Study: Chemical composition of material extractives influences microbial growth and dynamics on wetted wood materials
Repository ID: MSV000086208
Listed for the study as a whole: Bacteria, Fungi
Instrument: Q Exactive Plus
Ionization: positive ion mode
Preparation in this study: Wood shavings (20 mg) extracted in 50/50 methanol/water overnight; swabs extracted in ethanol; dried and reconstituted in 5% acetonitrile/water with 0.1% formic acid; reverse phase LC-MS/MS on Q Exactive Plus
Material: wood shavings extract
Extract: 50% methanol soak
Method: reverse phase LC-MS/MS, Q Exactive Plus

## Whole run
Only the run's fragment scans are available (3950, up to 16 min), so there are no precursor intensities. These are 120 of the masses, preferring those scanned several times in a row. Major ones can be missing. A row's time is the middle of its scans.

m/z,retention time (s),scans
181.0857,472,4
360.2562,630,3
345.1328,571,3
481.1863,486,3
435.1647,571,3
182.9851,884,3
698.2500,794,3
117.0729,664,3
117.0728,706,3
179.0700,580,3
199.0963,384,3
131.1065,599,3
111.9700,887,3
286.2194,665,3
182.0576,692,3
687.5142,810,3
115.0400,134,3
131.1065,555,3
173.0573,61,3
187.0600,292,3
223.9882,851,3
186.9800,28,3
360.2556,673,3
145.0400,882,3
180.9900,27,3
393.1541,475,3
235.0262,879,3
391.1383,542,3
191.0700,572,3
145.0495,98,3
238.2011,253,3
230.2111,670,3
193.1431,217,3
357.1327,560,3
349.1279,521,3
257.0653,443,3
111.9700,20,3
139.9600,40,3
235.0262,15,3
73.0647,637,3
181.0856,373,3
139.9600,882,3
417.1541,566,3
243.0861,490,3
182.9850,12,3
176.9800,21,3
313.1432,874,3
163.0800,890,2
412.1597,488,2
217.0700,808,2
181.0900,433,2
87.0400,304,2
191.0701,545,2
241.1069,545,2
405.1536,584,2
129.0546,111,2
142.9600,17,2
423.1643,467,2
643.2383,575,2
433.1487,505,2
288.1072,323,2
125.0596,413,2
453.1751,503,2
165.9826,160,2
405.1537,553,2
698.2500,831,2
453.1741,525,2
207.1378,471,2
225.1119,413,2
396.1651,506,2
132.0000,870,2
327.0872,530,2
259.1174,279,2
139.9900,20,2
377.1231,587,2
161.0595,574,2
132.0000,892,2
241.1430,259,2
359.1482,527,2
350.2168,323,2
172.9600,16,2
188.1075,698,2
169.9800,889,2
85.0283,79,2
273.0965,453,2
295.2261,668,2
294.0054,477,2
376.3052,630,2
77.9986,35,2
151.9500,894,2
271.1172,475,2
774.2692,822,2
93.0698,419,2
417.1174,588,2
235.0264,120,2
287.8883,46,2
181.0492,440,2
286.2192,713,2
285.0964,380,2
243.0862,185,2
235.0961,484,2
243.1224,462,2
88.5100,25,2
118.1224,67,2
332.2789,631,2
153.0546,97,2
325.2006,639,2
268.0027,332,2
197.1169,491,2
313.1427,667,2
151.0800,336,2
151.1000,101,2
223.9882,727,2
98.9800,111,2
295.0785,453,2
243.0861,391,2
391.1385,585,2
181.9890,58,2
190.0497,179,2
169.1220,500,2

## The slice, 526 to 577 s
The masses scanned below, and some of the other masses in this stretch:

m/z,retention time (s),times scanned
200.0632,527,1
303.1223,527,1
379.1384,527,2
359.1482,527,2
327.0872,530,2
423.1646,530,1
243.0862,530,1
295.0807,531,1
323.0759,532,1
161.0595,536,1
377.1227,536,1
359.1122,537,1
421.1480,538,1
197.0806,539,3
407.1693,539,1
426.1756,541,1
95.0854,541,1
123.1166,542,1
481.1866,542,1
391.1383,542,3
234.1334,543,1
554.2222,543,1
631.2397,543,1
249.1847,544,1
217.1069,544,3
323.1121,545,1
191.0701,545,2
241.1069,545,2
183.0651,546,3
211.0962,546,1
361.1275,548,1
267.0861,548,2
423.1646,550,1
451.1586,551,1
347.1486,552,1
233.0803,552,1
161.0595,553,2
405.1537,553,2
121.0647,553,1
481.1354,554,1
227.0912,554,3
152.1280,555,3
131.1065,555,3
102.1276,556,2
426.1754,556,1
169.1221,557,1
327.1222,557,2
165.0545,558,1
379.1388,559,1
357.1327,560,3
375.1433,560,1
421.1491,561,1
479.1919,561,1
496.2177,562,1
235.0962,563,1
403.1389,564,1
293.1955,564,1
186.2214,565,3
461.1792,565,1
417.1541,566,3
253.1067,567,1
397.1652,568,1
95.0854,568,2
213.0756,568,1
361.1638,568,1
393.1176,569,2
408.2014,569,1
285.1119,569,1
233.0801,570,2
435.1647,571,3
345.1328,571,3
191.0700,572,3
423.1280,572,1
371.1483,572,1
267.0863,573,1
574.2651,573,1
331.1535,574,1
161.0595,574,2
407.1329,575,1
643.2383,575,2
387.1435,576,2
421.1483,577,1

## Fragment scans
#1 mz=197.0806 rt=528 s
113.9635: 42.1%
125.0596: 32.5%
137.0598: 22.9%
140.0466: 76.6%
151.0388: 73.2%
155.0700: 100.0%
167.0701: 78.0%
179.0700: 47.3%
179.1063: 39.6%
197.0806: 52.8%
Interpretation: Composition C10H13O4+; not identified further. Estimated probability 1.00.
Peaks:
m/z 125.0596 C7H9O2+ (loss of C3H4O2)
m/z 137.0598 C8H9O2+ (loss of C2H4O2)
m/z 151.0388 C8H7O3+ (loss of C2H6O)
m/z 155.0700 C8H11O3+ (loss of C2H2O)
m/z 167.0701 C9H11O3+ (loss of CH2O)
m/z 179.0700 C10H11O3+ (loss of H2O)
m/z 197.0806 C10H13O4+ precursor

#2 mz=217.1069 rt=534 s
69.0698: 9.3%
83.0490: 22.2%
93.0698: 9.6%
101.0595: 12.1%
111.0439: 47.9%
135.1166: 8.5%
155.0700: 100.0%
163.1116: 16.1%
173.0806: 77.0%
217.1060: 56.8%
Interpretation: Composition C10H17O5+; not identified further. Estimated probability 0.99.
Peaks:
m/z 69.0698 C5H9+ (loss of C5H8O5)
m/z 83.0490 C5H7O+ (loss of C5H10O4)
m/z 93.0698 C7H9+ (loss of C3H8O5)
m/z 101.0595 C5H9O2+ (loss of C5H8O3)
m/z 111.0439 C6H7O2+ (loss of C4H10O3)
m/z 155.0700 C8H11O3+ (loss of C2H6O2)
m/z 173.0806 C8H13O4+ (loss of C2H4O)
m/z 217.1060 C10H17O5+ precursor

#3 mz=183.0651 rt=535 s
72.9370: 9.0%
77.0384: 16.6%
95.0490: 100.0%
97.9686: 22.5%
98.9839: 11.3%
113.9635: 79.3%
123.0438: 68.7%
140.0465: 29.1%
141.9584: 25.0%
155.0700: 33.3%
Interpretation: C9H11O4+; most likely C9H10O4 as [M+H]+. No structure assigned. Estimated probability 0.99.
Peaks:
m/z 77.0384 C6H5+ (loss of C3H6O4)
m/z 95.0490 C6H7O+ (loss of C3H4O3)
m/z 123.0438 C7H7O2+ (loss of C2H4O2)
m/z 155.0700 C8H11O3+ (loss of CO)
Candidates for C9H10O4 [M+H]+, with the chance of each:
Syringaldehyde, COc1cc(C=O)cc(OC)c1O (32%)
something else (68%)

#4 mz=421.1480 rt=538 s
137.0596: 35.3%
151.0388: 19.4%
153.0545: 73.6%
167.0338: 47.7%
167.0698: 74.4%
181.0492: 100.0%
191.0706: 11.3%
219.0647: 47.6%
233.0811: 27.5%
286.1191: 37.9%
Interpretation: C21H25O9+; most likely C21H24O9 as [M+H]+. No structure assigned. Estimated probability 0.95. Class: Furanoid lignans.
Peaks:
m/z 137.0596 C8H9O2+
m/z 151.0388 C8H7O3+
m/z 153.0545 C8H9O3+
m/z 167.0338 C8H7O4+
m/z 167.0698 C9H11O3+
m/z 181.0492 C9H9O4+
m/z 191.0706 C11H11O3+
m/z 219.0647 C12H11O4+
m/z 233.0811 C13H13O4+ (loss of C8H12O5)

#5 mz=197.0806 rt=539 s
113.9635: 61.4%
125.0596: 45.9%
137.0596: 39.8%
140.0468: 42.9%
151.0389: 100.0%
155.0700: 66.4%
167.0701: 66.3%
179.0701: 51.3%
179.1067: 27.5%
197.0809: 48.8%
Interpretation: Composition C10H13O4+; not identified further. Estimated probability 1.00.
Peaks:
m/z 125.0596 C7H9O2+ (loss of C3H4O2)
m/z 137.0596 C8H9O2+ (loss of C2H4O2)
m/z 151.0389 C8H7O3+ (loss of C2H6O)
m/z 155.0700 C8H11O3+ (loss of C2H2O)
m/z 167.0701 C9H11O3+ (loss of CH2O)
m/z 179.0701 C10H11O3+ (loss of H2O)
m/z 197.0809 C10H13O4+ precursor

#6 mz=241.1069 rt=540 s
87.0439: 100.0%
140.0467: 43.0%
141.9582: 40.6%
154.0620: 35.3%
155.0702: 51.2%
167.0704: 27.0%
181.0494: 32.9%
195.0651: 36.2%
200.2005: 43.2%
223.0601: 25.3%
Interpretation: C12H17O5+; most likely C12H16O5 as [M+H]+. No structure assigned. Estimated probability 0.96.
Peaks:
m/z 87.0439 C4H7O2+ (loss of C8H10O3)
m/z 155.0702 C8H11O3+ (loss of C4H6O2)
m/z 167.0704 C9H11O3+ (loss of C3H6O2)
m/z 181.0494 C9H9O4+ (loss of C3H8O)
m/z 195.0651 C10H11O4+ (loss of C2H6O)

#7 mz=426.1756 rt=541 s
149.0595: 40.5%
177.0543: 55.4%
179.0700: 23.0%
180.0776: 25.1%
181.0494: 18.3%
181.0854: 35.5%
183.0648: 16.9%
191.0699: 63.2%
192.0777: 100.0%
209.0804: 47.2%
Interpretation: C20H28NO9+; most likely C20H24O9 as [M+NH4]+. No structure assigned. Estimated probability 1.00.
Peaks:
m/z 149.0595 C9H9O2+
m/z 177.0543 C10H9O3+
m/z 179.0700 C10H11O3+
m/z 181.0494 C9H9O4+
m/z 181.0854 C10H13O3+
m/z 183.0648 C9H11O4+
m/z 191.0699 C11H11O3+
m/z 209.0804 C11H13O4+
Candidates for C20H24O9 [M+NH4]+, with the chance of each:
COc1cc(C(O)C(CO)Oc2c(OC)cc(C=O)cc2OC)cc(OC)c1O (in silico) (17%)
something else (83%)

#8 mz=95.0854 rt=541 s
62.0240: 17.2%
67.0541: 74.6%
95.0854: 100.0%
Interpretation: Composition C7H11+; not identified further. Estimated probability 0.96.
Peaks:
m/z 67.0541 C5H7+ (loss of C2H4)
m/z 95.0854 C7H11+ precursor

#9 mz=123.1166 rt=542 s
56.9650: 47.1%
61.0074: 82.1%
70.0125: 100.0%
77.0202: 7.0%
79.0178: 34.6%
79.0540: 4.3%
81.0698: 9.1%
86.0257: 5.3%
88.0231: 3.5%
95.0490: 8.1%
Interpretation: Tentative composition C9H15+. This spectrum alone may not be enough to confirm it. Some main peaks are unassigned, so the spectrum may be mixed.

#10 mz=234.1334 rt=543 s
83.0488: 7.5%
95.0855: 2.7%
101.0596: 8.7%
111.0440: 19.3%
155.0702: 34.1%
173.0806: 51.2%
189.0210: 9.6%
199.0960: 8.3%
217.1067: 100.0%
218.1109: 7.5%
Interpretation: Composition C10H20NO5+; not identified further. Estimated probability 1.00.
Peaks:
m/z 83.0488 C5H7O+ (loss of C5H13NO4)
m/z 101.0596 C5H9O2+ (loss of C5H11NO3)
m/z 111.0440 C6H7O2+
m/z 155.0702 C8H11O3+
m/z 173.0806 C8H13O4+ (loss of C2H7NO)
m/z 199.0960 C10H15O4+ (loss of H2O + NH3)
m/z 217.1067 C10H17O5+ (loss of NH3)

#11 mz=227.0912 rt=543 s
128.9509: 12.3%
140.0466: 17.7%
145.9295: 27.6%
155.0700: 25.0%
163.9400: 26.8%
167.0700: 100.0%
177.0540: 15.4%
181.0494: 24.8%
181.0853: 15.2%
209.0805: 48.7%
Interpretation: C11H15O5+; most likely C11H14O5 as [M+H]+. No structure assigned. Estimated probability 1.00.
Peaks:
m/z 155.0700 C8H11O3+ (loss of C3H4O2)
m/z 167.0700 C9H11O3+ (loss of C2H4O2)
m/z 177.0540 C10H9O3+
m/z 181.0494 C9H9O4+ (loss of C2H6O)
m/z 181.0853 C10H13O3+ (loss of CH2O2)
m/z 209.0805 C11H13O4+ (loss of H2O)

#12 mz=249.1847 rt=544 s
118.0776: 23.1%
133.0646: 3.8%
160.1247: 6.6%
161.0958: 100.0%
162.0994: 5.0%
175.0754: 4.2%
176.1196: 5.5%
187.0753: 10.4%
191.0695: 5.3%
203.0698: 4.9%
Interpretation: Composition C16H25O2+; not identified further. Possibly formed in the source. Estimated probability 0.98.
Peaks:
m/z 161.0958 C11H13O+ (loss of C5H12O)

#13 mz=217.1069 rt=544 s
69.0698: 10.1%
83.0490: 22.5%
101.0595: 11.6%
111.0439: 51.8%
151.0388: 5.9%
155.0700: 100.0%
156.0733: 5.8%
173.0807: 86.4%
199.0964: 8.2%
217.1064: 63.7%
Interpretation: Composition C10H17O5+; not identified further. Estimated probability 0.99.
Peaks:
m/z 69.0698 C5H9+ (loss of C5H8O5)
m/z 83.0490 C5H7O+ (loss of C5H10O4)
m/z 101.0595 C5H9O2+ (loss of C5H8O3)
m/z 111.0439 C6H7O2+ (loss of C4H10O3)
m/z 151.0388 C8H7O3+
m/z 155.0700 C8H11O3+ (loss of C2H6O2)
m/z 173.0807 C8H13O4+ (loss of C2H4O)
m/z 199.0964 C10H15O4+ (loss of H2O)
m/z 217.1064 C10H17O5+ precursor

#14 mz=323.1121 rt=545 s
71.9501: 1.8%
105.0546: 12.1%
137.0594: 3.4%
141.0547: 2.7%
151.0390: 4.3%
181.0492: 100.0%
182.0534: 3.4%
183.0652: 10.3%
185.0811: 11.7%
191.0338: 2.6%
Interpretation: Ranked ion formulas (unconfirmed): C16H19O7+ 0.84. The first would be C16H18O7 as [M+H]+. If C16H19O7+: assigned ions: 185.0811 C9H13O4+, 183.0652 C9H11O4+, 181.0492 C9H9O4+, 151.0390 C8H7O3+, 105.0546 C4H9O3+. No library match.

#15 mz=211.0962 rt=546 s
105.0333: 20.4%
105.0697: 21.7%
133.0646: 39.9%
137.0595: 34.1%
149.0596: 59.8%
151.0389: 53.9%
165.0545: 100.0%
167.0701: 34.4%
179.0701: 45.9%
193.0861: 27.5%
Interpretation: C11H15O4+; most likely C11H14O4 as [M+H]+. No structure assigned. Estimated probability 0.94.
Peaks:
m/z 105.0333 C7H5O+ (loss of C4H10O3)
m/z 105.0697 C8H9+ (loss of C3H6O4)
m/z 133.0646 C9H9O+ (loss of C2H6O3)
m/z 137.0595 C8H9O2+ (loss of C3H6O2)
m/z 149.0596 C9H9O2+ (loss of C2H6O2)
m/z 151.0389 C8H7O3+ (loss of C3H8O)
m/z 165.0545 C9H9O3+ (loss of C2H6O)
m/z 167.0701 C9H11O3+ (loss of C2H4O)
m/z 179.0701 C10H11O3+ (loss of CH4O)
m/z 193.0861 C11H13O3+ (loss of H2O)

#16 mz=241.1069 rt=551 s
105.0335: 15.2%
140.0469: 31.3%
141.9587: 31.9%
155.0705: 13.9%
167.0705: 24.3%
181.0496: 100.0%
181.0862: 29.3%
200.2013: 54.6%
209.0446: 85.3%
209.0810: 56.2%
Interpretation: C12H17O5+; most likely C12H16O5 as [M+H]+. No structure assigned. Estimated probability 0.74.
Peaks:
m/z 105.0335 C7H5O+ (loss of C5H12O4)
m/z 155.0705 C8H11O3+ (loss of C4H6O2)
m/z 167.0705 C9H11O3+ (loss of C3H6O2)
m/z 181.0496 C9H9O4+ (loss of C3H8O)
m/z 181.0862 C10H13O3+ (loss of C2H4O2)
m/z 209.0810 C11H13O4+ (loss of CH4O)

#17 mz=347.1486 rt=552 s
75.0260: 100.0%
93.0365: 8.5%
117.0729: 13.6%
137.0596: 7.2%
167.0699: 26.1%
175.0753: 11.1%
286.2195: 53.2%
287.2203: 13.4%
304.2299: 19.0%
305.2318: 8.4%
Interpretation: Tentative composition C19H23O6+. Some main peaks are unassigned, so the spectrum may be mixed.

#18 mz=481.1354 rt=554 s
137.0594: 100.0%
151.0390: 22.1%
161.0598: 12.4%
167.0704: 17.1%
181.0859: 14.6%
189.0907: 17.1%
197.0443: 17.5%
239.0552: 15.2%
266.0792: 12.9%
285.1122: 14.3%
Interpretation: Ranked ion formulas (unconfirmed): C22H25O12+ 0.43. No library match.

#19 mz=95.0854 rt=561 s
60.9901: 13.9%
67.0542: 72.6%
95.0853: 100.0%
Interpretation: Composition C7H11+; not identified further. This scan alone may not settle the call. Estimated probability 0.98.
Peaks:
m/z 67.0542 C5H7+ (loss of C2H4)
m/z 95.0853 C7H11+ precursor
Candidates for C7H12O [M+H-H2O]+, with the chance of each:
2E,4Z-Heptadien-1-ol, CCC=CC=CCO (12%)
something else (88%)

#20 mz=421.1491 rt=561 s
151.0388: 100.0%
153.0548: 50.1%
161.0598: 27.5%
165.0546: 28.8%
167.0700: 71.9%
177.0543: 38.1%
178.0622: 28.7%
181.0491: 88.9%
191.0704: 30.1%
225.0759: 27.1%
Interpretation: C21H25O9+; most likely C21H24O9 as [M+H]+. No structure assigned. Estimated probability 0.75.
Peaks:
m/z 151.0388 C8H7O3+
m/z 153.0548 C8H9O3+
m/z 161.0598 C10H9O2+
m/z 165.0546 C9H9O3+
m/z 167.0700 C9H11O3+
m/z 177.0543 C10H9O3+
m/z 181.0491 C9H9O4+
m/z 191.0704 C11H11O3+
m/z 225.0759 C11H13O5+ (loss of C10H12O4)

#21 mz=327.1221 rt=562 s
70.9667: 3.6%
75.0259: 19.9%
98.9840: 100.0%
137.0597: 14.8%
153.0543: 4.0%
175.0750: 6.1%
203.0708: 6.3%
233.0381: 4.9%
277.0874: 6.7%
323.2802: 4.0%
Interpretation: Composition C19H19O5+; not identified further. This scan alone may not settle the call. Some main peaks are unassigned, so the spectrum may be mixed.

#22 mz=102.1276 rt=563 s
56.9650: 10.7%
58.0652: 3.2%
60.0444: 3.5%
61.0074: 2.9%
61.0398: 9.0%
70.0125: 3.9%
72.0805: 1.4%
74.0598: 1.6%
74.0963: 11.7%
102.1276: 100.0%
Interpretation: Tentatively Triethylamine, CCN(CC)CC (C6H15N, [M+H]+).

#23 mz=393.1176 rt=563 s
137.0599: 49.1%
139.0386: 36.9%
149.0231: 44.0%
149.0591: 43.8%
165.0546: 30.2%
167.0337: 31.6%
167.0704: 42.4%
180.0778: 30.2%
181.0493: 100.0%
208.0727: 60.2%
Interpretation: Tentative composition C19H21O9+. Estimated probability 0.84.
Peaks:
m/z 137.0599 C8H9O2+
m/z 139.0386 C7H7O3+
m/z 149.0231 C8H5O3+
m/z 149.0591 C9H9O2+
m/z 165.0546 C9H9O3+
m/z 167.0337 C8H7O4+
m/z 167.0704 C9H11O3+
m/z 181.0493 C9H9O4+
Candidates for C19H20O9 [M+H]+, with the chance of each:
COc1cc(C(=O)O)ccc1OC(CO)C(=O)c1cc(OC)c(O)c(OC)c1 (20%)
COc1cc(C(C(=O)O)C(CO)Oc2ccc(C(=O)O)cc2OC)ccc1O (7%)
something else (73%)

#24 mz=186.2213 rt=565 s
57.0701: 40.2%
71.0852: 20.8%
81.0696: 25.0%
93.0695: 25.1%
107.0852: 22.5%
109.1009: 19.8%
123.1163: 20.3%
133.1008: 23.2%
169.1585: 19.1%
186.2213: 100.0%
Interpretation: Composition C12H28N+; not identified further.

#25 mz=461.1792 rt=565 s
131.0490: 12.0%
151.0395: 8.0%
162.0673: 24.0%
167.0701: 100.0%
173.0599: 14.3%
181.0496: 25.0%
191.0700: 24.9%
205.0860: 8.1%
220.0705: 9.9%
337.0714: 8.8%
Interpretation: Tentative composition C24H29O9+. Another ion of the same compound would help confirm this. Estimated probability 0.89.
Peaks:
m/z 131.0490 C9H7O+
m/z 151.0395 C8H7O3+
m/z 167.0701 C9H11O3+
m/z 173.0599 C11H9O2+
m/z 181.0496 C9H9O4+
m/z 191.0700 C11H11O3+
m/z 205.0860 C12H13O3+

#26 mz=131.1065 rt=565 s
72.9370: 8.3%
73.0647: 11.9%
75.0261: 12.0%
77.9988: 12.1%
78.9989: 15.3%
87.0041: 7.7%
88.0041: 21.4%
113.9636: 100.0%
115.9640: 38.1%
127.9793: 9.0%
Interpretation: Tentative composition C7H15O2+. Another ion of the same compound would help confirm this. Some main peaks are unassigned, so the spectrum may be mixed.

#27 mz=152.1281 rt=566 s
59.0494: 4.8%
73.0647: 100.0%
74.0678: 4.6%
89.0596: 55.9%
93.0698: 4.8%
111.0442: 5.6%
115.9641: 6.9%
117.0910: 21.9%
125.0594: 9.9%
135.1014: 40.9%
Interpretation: Tentatively 2-(2-Ethoxyethoxy)ethanol, CCOCCOCCO (C6H14O3, [M+NH4]+). Estimated probability 0.50. Class: Organooxygen compounds.
Peaks:
m/z 59.0494 C3H7O+
m/z 73.0647 C4H9O+
m/z 89.0596 C4H9O2+
m/z 117.0910 C6H13O2+ (loss of H2O + NH3)
m/z 135.1014 C6H15O3+ (loss of NH3)
Candidates for C6H14O3 [M+NH4]+, with the chance of each:
2-(2-Ethoxyethoxy)ethanol, CCOCCOCCO (50%)
something else (50%)

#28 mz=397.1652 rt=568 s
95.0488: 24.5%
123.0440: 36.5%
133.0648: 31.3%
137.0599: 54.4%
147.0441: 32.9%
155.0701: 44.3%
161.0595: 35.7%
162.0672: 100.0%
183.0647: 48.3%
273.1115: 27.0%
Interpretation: Tentative composition C23H25O6+. Estimated probability 0.64.
Peaks:
m/z 95.0488 C6H7O+
m/z 123.0440 C7H7O2+
m/z 133.0648 C9H9O+
m/z 137.0599 C8H9O2+
m/z 147.0441 C9H7O2+
m/z 155.0701 C8H11O3+
m/z 161.0595 C10H9O2+
m/z 183.0647 C9H11O4+
m/z 273.1115 C16H17O4+ (loss of C7H8O2)

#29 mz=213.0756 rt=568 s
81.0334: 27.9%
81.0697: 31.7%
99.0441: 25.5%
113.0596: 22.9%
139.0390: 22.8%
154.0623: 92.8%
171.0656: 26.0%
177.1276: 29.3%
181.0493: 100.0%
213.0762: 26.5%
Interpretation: Tentatively Methyl syringate, COC(=O)c1cc(OC)c(O)c(OC)c1 (C10H12O5, [M+H]+). Estimated probability 0.66.
Peaks:
m/z 81.0334 C5H5O+ (loss of C5H8O4)
m/z 81.0697 C6H9+ (loss of C4H4O5)
m/z 99.0441 C5H7O2+ (loss of C5H6O3)
m/z 113.0596 C6H9O2+ (loss of C4H4O3)
m/z 139.0390 C7H7O3+ (loss of C3H6O2)
m/z 171.0656 C8H11O4+ (loss of C2H2O)
m/z 181.0493 C9H9O4+ (loss of CH4O)
m/z 213.0762 C10H13O5+ precursor
Candidates for C10H12O5 [M+H]+, with the chance of each:
Methyl syringate, COC(=O)c1cc(OC)c(O)c(OC)c1 (66%)
something else (34%)

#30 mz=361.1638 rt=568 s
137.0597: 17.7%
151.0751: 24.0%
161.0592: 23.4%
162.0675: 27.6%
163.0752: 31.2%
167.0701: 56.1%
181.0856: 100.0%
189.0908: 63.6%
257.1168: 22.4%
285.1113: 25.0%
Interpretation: Composition C20H25O6+; not identified further. Estimated probability 1.00.
Peaks:
m/z 137.0597 C8H9O2+
m/z 151.0751 C9H11O2+
m/z 161.0592 C10H9O2+
m/z 163.0752 C10H11O2+ (loss of C10H14O4)
m/z 167.0701 C9H11O3+ (loss of C11H14O3)
m/z 181.0856 C10H13O3+ (loss of C10H12O3)
m/z 189.0908 C12H13O2+ (loss of C8H12O4)
m/z 257.1168 C16H17O3+ (loss of C4H8O3)
m/z 285.1113 C17H17O4+ (loss of C3H8O2)

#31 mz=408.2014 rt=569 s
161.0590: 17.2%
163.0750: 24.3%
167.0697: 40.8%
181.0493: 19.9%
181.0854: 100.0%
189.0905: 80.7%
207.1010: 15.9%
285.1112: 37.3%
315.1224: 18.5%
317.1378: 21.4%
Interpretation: C21H30NO7+; most likely C21H26O7 as [M+NH4]+. No structure assigned. Estimated probability 0.96.
Peaks:
m/z 161.0590 C10H9O2+
m/z 163.0750 C10H11O2+
m/z 167.0697 C9H11O3+
m/z 181.0493 C9H9O4+
m/z 181.0854 C10H13O3+
m/z 189.0905 C12H13O2+
m/z 207.1010 C12H15O3+
m/z 315.1224 C18H19O5+
m/z 317.1378 C18H21O5+ (loss of C3H9NO2)

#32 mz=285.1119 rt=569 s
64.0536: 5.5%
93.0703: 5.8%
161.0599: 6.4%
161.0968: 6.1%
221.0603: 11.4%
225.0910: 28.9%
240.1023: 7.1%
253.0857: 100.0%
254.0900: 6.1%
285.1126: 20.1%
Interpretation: Composition C17H17O4+; not identified further. Estimated probability 1.00.
Peaks:
m/z 93.0703 C7H9+ (loss of C10H8O4)
m/z 161.0599 C10H9O2+ (loss of C7H8O2)
m/z 161.0968 C11H13O+ (loss of C6H4O3)
m/z 221.0603 C15H9O2+
m/z 225.0910 C15H13O2+ (loss of C2H4O2)
m/z 253.0857 C16H13O3+ (loss of CH4O)
m/z 285.1126 C17H17O4+ precursor

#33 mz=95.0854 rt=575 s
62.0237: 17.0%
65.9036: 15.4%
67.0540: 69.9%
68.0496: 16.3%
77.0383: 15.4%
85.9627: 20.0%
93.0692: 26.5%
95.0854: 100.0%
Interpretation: Composition C7H11+; not identified further. This scan alone may not settle the call.

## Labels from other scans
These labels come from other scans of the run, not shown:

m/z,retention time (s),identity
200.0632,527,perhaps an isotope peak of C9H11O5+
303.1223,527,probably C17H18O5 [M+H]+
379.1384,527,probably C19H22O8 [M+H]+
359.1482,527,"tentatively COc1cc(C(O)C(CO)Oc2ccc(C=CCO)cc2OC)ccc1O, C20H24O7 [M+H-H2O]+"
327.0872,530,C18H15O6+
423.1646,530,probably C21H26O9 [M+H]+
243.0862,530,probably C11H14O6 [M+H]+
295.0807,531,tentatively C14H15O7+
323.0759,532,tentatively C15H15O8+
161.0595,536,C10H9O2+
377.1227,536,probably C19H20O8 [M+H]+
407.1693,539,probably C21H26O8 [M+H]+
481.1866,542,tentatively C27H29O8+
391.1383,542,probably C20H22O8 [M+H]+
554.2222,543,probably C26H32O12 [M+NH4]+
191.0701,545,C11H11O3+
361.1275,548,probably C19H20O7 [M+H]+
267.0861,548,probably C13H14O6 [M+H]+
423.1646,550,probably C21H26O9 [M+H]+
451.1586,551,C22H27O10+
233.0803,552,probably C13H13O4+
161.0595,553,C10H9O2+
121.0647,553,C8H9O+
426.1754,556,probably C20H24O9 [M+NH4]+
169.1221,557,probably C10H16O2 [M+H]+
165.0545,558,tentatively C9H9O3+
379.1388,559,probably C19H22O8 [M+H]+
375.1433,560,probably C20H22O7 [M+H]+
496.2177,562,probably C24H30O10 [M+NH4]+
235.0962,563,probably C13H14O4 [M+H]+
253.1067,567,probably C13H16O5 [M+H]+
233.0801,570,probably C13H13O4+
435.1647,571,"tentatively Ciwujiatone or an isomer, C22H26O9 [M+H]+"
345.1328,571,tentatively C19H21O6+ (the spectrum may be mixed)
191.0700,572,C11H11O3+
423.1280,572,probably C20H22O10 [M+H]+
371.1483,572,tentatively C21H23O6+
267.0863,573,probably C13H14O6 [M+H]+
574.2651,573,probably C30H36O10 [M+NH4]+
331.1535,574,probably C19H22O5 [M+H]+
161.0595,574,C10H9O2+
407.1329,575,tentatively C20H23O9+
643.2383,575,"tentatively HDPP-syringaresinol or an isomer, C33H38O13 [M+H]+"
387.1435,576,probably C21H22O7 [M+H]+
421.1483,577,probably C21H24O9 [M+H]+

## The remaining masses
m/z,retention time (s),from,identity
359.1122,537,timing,probably [M+H-H2O]+ of the molecule that gives 377.1227 (C19H20O8)
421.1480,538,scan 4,probably C21H24O9 [M+H]+
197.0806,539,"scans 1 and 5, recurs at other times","C10H13O4+ (perhaps background, or a peak's tail)"
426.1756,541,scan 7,probably C20H24O9 [M+NH4]+
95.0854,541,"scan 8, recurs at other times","C7H11+ (perhaps background, or a peak's tail)"
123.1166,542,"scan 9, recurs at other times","tentatively C9H15+ (the spectrum may be mixed) (perhaps background, or a peak's tail)"
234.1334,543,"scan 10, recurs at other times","C10H20NO5+ (perhaps background, or a peak's tail)"
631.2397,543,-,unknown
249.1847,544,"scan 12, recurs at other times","C16H25O2+ (perhaps background, or a peak's tail)"
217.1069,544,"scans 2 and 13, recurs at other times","C10H17O5+ (perhaps background, or a peak's tail)"
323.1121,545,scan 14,unknown
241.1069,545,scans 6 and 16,probably C12H16O5 [M+H]+
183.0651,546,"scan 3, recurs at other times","probably C9H10O4 [M+H]+ (perhaps background, or a peak's tail)"
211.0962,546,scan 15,probably C11H14O4 [M+H]+
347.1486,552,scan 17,tentatively C19H23O6+ (the spectrum may be mixed)
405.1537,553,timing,probably [M+H-H2O]+ of the molecule that gives 423.1646 (C21H26O9)
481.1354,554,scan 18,unknown
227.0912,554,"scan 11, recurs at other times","probably C11H14O5 [M+H]+ (perhaps background, or a peak's tail)"
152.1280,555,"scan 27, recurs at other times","tentatively 2-(2-Ethoxyethoxy)ethanol, C6H14O3 [M+NH4]+, usually a lab contaminant (perhaps background, or a peak's tail)"
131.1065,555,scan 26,tentatively C7H15O2+ (the spectrum may be mixed)
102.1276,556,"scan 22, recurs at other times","tentatively Triethylamine, C6H15N [M+H]+, usually a lab contaminant (perhaps background, or a peak's tail)"
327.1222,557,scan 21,probably C19H19O5+ (the spectrum may be mixed)
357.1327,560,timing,probably [M+H-H2O]+ of the molecule that gives 375.1433 (C20H22O7)
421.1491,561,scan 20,probably C21H24O9 [M+H]+
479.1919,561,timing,probably [M+H]+ of the molecule that gives 496.2177 (C24H30O10)
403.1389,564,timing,probably [M+H-H2O]+ of the molecule that gives 421.1491 (C21H24O9)
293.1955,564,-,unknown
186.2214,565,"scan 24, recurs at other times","probably C12H28N+ (perhaps background, or a peak's tail)"
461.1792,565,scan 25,tentatively C24H29O9+
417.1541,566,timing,probably [M+H-H2O]+ of the molecule that gives 435.1647 (tentatively Ciwujiatone or an isomer)
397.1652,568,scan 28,tentatively C23H25O6+
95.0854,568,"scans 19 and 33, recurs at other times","probably C7H11+ (perhaps background, or a peak's tail)"
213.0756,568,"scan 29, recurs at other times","tentatively Methyl syringate, C10H12O5 [M+H]+ (perhaps background, or a peak's tail)"
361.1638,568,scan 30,C20H25O6+
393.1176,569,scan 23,tentatively C19H21O9+
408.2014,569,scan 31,probably C21H26O7 [M+NH4]+
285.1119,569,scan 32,C17H17O4+

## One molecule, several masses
- At 536 s, 2 masses probably come from one molecule, C19H20O8: 377.1227 [M+H]+ and 359.1122 [M+H-H2O]+.
- At 550 s, 2 masses probably come from one molecule, C21H26O9: 423.1646 [M+H]+ and 405.1537 [M+H-H2O]+.
- At 560 s, 2 masses probably come from one molecule, C20H22O7: 375.1433 [M+H]+ and 357.1327 [M+H-H2O]+.
- At 561 s, 2 masses probably come from one molecule, C21H24O9: 421.1491 [M+H]+ and 403.1389 [M+H-H2O]+.
- At 562 s, 2 masses probably come from one molecule, C24H30O10: 496.2177 [M+NH4]+ and 479.1919 [M+H]+.
- At 571 s, 2 masses probably come from one molecule, tentatively Ciwujiatone or an isomer (C22H26O9): 435.1647 [M+H]+ and 417.1541 [M+H-H2O]+.